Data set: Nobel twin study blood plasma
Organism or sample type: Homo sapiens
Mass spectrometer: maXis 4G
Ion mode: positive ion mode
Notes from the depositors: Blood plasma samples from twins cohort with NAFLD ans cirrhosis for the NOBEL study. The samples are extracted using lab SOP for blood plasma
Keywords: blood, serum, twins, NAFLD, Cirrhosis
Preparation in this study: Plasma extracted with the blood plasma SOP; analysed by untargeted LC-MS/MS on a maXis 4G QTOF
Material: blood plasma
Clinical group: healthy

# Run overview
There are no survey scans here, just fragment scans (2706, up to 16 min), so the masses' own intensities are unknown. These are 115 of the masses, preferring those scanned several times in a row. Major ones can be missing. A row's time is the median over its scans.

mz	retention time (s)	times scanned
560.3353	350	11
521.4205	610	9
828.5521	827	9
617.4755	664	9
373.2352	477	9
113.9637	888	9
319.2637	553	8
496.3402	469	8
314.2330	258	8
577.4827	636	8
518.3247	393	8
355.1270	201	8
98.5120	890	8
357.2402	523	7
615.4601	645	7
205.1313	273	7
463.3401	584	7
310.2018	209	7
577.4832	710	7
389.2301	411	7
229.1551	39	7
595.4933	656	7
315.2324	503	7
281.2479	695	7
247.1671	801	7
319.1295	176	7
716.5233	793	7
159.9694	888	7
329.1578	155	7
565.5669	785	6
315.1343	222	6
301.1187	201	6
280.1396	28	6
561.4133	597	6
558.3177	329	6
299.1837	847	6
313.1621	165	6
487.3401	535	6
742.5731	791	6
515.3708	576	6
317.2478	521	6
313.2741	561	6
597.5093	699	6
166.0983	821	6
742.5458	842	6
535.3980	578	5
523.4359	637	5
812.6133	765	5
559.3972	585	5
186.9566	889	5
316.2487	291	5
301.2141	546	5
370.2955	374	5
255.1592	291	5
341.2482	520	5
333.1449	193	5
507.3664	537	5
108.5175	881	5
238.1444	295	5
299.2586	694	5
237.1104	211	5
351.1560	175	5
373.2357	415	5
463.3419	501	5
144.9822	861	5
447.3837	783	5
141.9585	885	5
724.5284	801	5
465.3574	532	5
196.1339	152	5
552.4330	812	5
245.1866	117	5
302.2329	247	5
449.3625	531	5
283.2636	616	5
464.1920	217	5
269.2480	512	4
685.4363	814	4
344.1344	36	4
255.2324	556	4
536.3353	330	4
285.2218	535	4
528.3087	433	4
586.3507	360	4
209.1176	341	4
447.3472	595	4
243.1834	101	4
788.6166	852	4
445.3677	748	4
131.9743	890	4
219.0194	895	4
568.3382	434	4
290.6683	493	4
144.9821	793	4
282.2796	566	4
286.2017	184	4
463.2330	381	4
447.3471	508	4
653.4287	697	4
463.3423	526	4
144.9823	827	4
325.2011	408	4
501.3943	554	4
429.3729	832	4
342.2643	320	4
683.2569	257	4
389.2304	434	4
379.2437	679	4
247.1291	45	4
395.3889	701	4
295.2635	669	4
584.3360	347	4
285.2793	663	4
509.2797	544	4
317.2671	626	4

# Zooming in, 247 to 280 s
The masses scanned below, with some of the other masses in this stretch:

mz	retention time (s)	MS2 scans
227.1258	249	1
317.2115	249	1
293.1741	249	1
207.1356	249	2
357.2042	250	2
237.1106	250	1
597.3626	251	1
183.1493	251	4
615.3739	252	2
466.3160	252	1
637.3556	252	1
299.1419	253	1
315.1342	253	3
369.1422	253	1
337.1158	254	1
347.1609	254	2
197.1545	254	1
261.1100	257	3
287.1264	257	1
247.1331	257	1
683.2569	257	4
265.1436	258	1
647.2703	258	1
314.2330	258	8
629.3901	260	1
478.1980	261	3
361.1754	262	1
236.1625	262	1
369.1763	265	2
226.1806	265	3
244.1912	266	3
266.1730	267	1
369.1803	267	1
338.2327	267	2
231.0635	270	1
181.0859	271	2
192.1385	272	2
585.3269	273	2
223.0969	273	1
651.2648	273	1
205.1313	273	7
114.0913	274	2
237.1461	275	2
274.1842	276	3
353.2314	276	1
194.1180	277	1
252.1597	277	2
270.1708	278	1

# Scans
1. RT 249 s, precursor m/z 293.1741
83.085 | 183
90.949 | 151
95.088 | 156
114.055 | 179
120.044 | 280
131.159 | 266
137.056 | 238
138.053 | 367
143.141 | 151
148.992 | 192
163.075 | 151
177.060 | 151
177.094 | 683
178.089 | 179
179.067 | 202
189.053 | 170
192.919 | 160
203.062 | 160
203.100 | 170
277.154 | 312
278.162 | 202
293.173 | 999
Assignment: Fragments with one fitting formula: 114.055 C5H8NO2+.

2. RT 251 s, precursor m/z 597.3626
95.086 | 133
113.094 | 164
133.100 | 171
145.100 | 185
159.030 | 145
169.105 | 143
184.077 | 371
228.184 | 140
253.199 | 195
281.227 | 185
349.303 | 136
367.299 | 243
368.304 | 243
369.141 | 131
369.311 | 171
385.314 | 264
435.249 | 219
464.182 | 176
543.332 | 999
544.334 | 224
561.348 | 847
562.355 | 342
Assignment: Losses from the precursor: 3 H2O to 543.332. Fragments with one fitting formula: 95.086 C7H11+.

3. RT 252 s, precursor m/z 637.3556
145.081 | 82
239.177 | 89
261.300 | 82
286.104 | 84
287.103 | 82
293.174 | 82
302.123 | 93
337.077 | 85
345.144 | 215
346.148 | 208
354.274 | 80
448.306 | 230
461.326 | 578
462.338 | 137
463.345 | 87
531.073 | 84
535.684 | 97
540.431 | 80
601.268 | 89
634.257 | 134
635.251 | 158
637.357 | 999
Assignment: Ion formula C32H54NaO11+; adduct and structure open. Another ion of the same compound would help confirm this.

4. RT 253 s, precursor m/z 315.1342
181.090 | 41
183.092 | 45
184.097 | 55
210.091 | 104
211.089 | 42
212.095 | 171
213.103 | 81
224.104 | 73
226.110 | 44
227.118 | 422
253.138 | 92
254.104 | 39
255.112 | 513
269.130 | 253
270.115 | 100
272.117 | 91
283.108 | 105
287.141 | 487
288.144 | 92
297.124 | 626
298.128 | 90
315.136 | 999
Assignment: Ion C17H19N2O4+, likely [M+H]+ of C17H18N2O4; structure open. Estimated probability 0.93.
Ranked candidates for C17H18N2O4 [M+H]+:
C=CC1=C(C)C(=O)NC1=Cc1[nH]c(C=O)c(CCC(=O)O)c1C 18%
C=CC1=C(C)C(=Cc2[nH]c(C=O)c(CCC(=O)O)c2C)NC1=O 9%
not listed 73%
Assigned peaks:
m/z 315.136 C17H19N2O4+ (precursor)
m/z 297.124 C17H17N2O3+ (H2O lost)
m/z 287.141 C16H19N2O3+ (CO lost)
m/z 283.108 C16H15N2O3+ (CH4O lost)
m/z 272.117 C15H16N2O3+•
m/z 227.118 C14H15N2O+ (C3H4O3 lost)
m/z 224.104 C12H16O4+•
m/z 213.103 C13H13N2O+
m/z 212.095 C13H12N2O+•
m/z 210.091 C14H12NO+
m/z 184.097 C9H14NO3+
m/z 183.092 C12H11N2+

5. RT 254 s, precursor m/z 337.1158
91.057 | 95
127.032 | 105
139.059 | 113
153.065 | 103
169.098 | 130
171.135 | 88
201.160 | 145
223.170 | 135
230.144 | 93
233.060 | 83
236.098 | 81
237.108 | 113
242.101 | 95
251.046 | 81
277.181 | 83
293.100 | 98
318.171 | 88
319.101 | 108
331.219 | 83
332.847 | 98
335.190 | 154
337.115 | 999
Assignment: Elutes with scan 4, and the two masses fit one molecule, C17H18N2O4, as [M+H]+ there and [M+Na]+ here. So this ion is probably C17H18N2NaO4+.

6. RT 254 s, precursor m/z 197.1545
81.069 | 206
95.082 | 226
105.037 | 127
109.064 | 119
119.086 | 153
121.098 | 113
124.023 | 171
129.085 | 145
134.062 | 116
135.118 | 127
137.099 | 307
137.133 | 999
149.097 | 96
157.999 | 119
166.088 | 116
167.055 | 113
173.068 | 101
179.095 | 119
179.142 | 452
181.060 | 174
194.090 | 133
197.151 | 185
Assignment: Best ion formula, uncertain: C12H21O2+.

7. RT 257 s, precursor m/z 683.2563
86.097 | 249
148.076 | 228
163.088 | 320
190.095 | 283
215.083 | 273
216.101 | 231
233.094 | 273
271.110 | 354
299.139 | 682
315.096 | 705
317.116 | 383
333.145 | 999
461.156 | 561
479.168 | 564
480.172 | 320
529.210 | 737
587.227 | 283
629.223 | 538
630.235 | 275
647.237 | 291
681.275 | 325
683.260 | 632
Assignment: Losses from the precursor: 2 H2O to 647.237, 3 H2O to 629.223. Fragments with one fitting formula: 86.097 C5H12N+. Often a marker: 86.097 (leucine or isoleucine immonium); isomers are possible.

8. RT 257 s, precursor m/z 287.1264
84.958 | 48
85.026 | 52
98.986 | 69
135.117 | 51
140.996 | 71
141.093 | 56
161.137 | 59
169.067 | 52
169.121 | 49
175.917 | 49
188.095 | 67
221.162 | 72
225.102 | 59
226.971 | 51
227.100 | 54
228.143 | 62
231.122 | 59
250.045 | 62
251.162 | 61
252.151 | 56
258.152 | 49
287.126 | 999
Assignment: Best ion formula, uncertain: C15H20NaO4+. Another ion of the same compound would help confirm this.

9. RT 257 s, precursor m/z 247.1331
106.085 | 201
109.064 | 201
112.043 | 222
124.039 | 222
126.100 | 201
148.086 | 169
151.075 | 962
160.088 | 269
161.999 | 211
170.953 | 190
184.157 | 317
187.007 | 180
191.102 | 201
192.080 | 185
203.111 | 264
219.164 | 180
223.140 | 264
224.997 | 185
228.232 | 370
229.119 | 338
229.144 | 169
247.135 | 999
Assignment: Ion formula C15H19O3+; adduct and structure open.

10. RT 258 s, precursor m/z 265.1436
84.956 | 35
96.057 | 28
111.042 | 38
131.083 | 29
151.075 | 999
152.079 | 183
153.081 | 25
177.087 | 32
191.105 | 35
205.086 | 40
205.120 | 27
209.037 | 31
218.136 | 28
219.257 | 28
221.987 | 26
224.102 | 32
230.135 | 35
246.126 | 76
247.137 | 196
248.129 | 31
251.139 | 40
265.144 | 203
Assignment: Tentatively Gamma-CEHC, Cc1c(O)cc2c(c1C)OC(C)(CCC(=O)O)CC2 or a related isomer (C15H20O4, [M+H]+). Estimated probability 0.58.
Ranked candidates for C15H20O4 [M+H]+:
Gamma-CEHC, Cc1c(O)cc2c(c1C)OC(C)(CCC(=O)O)CC2 43%
Cc1cc(O)c(C)c2c1OC(C)(CCC(=O)O)CC2 21%
Cc1cc2c(c(C)c1O)CCC(C)(CCC(=O)O)O2 5%
not listed 31%
Assigned peaks:
m/z 265.144 C15H21O4+ (precursor)
m/z 205.086 C12H13O3+ (C3H8O lost)
m/z 151.075 C9H11O2+

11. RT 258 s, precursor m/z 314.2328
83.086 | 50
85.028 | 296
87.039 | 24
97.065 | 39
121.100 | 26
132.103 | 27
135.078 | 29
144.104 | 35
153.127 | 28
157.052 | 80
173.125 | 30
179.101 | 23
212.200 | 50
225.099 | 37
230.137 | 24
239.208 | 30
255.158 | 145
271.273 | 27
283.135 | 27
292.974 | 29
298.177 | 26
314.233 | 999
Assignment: Ion formula C17H32NO4+; adduct and structure open. Estimated probability 0.95.
Assigned peaks:
m/z 314.233 C17H32NO4+ (precursor)
m/z 212.200 C13H26NO+
m/z 153.127 C10H17O+
m/z 121.100 C9H13+
m/z 97.065 C6H9O+
m/z 85.028 C4H5O2+
m/z 83.086 C6H11+

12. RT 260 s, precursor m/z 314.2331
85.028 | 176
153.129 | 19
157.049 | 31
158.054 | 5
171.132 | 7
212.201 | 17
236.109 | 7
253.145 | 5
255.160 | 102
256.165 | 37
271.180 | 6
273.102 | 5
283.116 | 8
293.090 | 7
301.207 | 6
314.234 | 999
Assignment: Ion formula C17H32NO4+; adduct and structure open. Estimated probability 1.00.
Assigned peaks:
m/z 314.234 C17H32NO4+ (precursor)
m/z 255.160 C14H23O4+ (C3H9N lost)
m/z 212.201 C13H26NO+
m/z 157.049 C7H9O4+
m/z 85.028 C4H5O2+

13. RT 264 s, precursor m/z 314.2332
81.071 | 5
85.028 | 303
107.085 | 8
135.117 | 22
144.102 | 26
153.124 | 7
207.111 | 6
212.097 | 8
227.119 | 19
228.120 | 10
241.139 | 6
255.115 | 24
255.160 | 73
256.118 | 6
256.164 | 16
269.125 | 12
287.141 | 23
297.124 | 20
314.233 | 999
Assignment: acylcarnitine; CAR 10:1; C17H31NO4; [M+H]+.
Assigned peaks:
m/z 314.233 C17H32NO4+ (precursor)
m/z 255.160 C14H23O4+ (C3H9N lost)
m/z 144.102 C7H14NO2+
m/z 135.117 C10H15+
m/z 85.028 C4H5O2+

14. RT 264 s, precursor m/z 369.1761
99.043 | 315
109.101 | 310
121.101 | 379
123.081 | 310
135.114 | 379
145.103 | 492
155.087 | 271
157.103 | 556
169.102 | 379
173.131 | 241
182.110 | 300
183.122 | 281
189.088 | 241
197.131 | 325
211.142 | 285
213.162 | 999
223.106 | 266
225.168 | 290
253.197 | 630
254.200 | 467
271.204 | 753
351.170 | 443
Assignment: Fragments with one fitting formula: 169.102 C13H13+, 121.101 C9H13+, 109.101 C8H13+.

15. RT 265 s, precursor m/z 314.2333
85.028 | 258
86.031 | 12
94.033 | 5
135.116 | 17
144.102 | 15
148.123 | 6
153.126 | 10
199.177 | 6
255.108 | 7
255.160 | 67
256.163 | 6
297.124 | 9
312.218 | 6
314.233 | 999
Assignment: acylcarnitine; CAR 10:1; C17H31NO4; [M+H]+.
Assigned peaks:
m/z 314.233 C17H32NO4+ (precursor)
m/z 255.160 C14H23O4+ (C3H9N lost)
m/z 144.102 C7H14NO2+
m/z 135.116 C10H15+
m/z 85.028 C4H5O2+

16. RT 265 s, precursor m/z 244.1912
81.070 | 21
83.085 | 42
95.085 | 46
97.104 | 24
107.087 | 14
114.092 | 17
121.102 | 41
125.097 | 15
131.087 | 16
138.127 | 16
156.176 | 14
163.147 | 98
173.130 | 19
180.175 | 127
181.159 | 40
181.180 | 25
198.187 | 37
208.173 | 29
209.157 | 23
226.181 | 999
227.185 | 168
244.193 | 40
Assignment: Ion C13H26NO3+, likely [M+H]+ of C13H25NO3; structure open. Estimated probability 0.96. Class: Fatty Acyls.
Ranked candidates for C13H25NO3 [M+H]+:
13-amino-13-oxotridecanoic acid, NC(=O)CCCCCCCCCCCC(=O)O (in silico) 21%
not listed 79%
Assigned peaks:
m/z 244.193 C13H26NO3+ (precursor)
m/z 226.181 C13H24NO2+ (H2O lost)
m/z 181.159 C12H21O+ (CH5NO2 lost)
m/z 180.175 C12H22N+ (CH2O2 + H2O lost)
m/z 163.147 C12H19+
m/z 121.102 C9H13+
m/z 95.085 C7H11+
m/z 83.085 C6H11+

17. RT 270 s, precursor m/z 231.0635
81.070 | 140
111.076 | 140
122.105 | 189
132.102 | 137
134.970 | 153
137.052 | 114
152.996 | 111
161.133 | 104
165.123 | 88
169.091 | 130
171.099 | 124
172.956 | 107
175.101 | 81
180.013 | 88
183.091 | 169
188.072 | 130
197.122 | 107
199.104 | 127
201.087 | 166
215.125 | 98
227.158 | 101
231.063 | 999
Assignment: Best ion formula, uncertain: C11H12NaO4+. Another ion of the same compound would help confirm this. Some main peaks are unassigned, so the spectrum may be mixed.

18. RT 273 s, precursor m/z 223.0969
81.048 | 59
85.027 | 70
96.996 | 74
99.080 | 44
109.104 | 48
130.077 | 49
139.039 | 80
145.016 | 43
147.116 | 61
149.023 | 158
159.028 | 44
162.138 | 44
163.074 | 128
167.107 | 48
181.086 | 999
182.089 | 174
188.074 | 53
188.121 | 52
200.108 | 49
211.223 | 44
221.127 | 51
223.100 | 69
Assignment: Ion formula C12H15O4+; adduct and structure open. Estimated probability 1.00.
Assigned peaks:
m/z 181.086 C10H13O3+ (C2H2O lost)
m/z 167.107 C10H15O2+ (C2O2 lost)
m/z 149.023 C8H5O3+ (C4H10O lost)
m/z 139.039 C7H7O3+ (C5H8O lost)
m/z 99.080 C6H11O+

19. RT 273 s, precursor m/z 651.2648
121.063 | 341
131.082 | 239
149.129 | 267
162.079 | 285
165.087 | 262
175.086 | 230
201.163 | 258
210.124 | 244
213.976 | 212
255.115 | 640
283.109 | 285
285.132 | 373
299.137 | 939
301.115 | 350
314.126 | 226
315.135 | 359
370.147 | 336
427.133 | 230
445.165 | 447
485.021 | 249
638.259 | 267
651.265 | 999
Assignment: Fragments with one fitting formula: 149.129 C6H17N2O2+.

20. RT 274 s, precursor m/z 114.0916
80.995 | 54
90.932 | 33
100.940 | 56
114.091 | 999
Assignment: Ion formula C6H12NO+; adduct and structure open.

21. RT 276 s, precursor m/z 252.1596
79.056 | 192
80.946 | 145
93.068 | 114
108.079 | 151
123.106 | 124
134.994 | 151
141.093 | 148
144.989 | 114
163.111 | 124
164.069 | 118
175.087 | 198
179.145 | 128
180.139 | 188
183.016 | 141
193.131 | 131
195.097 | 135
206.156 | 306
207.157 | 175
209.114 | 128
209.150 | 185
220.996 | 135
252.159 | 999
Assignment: Best ion formula, uncertain: C14H22NO3+.

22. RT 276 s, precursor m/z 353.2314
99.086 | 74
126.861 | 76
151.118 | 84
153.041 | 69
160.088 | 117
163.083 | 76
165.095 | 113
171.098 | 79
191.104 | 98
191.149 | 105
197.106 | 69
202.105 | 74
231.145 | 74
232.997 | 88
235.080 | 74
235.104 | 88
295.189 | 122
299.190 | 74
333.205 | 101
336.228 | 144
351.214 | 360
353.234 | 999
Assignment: Best ion formula, uncertain: C20H33O5+. This scan alone may not settle the call.

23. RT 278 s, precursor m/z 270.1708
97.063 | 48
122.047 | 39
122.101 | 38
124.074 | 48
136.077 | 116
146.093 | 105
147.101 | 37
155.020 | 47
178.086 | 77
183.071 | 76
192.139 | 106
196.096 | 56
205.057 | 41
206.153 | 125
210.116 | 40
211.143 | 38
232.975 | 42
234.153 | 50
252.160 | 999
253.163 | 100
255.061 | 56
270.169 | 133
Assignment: Best ion formula, uncertain: C14H24NO4+. Estimated probability 0.88.
Assigned peaks:
m/z 270.169 C14H24NO4+ (precursor)
m/z 252.160 C14H22NO3+ (H2O lost)
m/z 196.096 C10H14NO3+ (C4H10O lost)
m/z 192.139 C12H18NO+ (C2H6O3 lost)
m/z 136.077 C8H10NO+

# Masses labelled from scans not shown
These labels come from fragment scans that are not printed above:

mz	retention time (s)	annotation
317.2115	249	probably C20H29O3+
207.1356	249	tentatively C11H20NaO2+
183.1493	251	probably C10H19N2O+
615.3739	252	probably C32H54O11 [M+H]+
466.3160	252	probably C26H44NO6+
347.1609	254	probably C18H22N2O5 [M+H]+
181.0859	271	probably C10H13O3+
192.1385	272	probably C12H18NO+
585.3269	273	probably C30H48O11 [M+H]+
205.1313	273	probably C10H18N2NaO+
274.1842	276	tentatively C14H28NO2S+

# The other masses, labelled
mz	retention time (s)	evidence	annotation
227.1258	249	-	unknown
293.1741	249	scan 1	unknown
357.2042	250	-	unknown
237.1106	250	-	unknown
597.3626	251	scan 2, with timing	probably [M+H-H2O]+ of the molecule that gives 615.3739 (C32H54O11)
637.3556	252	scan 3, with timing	probably [M+Na]+ of the molecule that gives 615.3739 (C32H54O11)
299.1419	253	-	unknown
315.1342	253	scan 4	probably C17H18N2O4 [M+H]+
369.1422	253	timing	probably [M+Na]+ of the molecule that gives 347.1609 (C18H22N2O5)
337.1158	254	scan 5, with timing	probably [M+Na]+ of the molecule that gives 315.1342 (C17H18N2O4)
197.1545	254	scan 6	tentatively C12H21O2+
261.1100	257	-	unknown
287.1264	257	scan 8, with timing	probably [M+Na]+ of the molecule that gives 265.1436 (tentatively Gamma-CEHC or an isomer)
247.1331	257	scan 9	probably C15H19O3+
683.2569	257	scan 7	unknown
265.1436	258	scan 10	tentatively Gamma-CEHC or an isomer, C15H20O4 [M+H]+
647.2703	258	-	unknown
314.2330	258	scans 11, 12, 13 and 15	CAR 10:1, C17H31NO4 [M+H]+
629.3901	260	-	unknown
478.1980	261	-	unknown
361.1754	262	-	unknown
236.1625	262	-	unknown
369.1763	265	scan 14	unknown
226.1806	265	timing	probably [M+H-H2O]+ of the molecule that gives 244.1912 (C13H25NO3)
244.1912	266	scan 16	probably C13H25NO3 [M+H]+
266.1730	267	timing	probably [M+Na]+ of the molecule that gives 244.1912 (C13H25NO3)
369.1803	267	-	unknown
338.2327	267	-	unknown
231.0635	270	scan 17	tentatively C11H12NaO4+ (the spectrum may be mixed)
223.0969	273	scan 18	C12H15O4+
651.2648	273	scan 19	unknown
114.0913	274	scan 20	probably C6H12NO+
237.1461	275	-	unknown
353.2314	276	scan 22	tentatively C20H33O5+
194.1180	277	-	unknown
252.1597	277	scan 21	tentatively C14H22NO3+
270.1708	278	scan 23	tentatively C14H24NO4+

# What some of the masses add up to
- At 252 s, 3 masses probably come from one molecule, C32H54O11: 615.3739 [M+H]+, 637.3556 [M+Na]+ and 597.3626 [M+H-H2O]+.
- At 253 s, 2 masses probably come from one molecule, C17H18N2O4: 315.1342 [M+H]+ and 337.1158 [M+Na]+.
- At 254 s, 2 masses probably come from one molecule, C18H22N2O5: 347.1609 [M+H]+ and 369.1422 [M+Na]+.
- At 258 s, 2 masses probably come from one molecule, tentatively Gamma-CEHC or an isomer (C15H20O4): 265.1436 [M+H]+ and 287.1264 [M+Na]+.
- At 266 s, 3 masses probably come from one molecule, C13H25NO3: 244.1912 [M+H]+, 266.1730 [M+Na]+ and 226.1806 [M+H-H2O]+.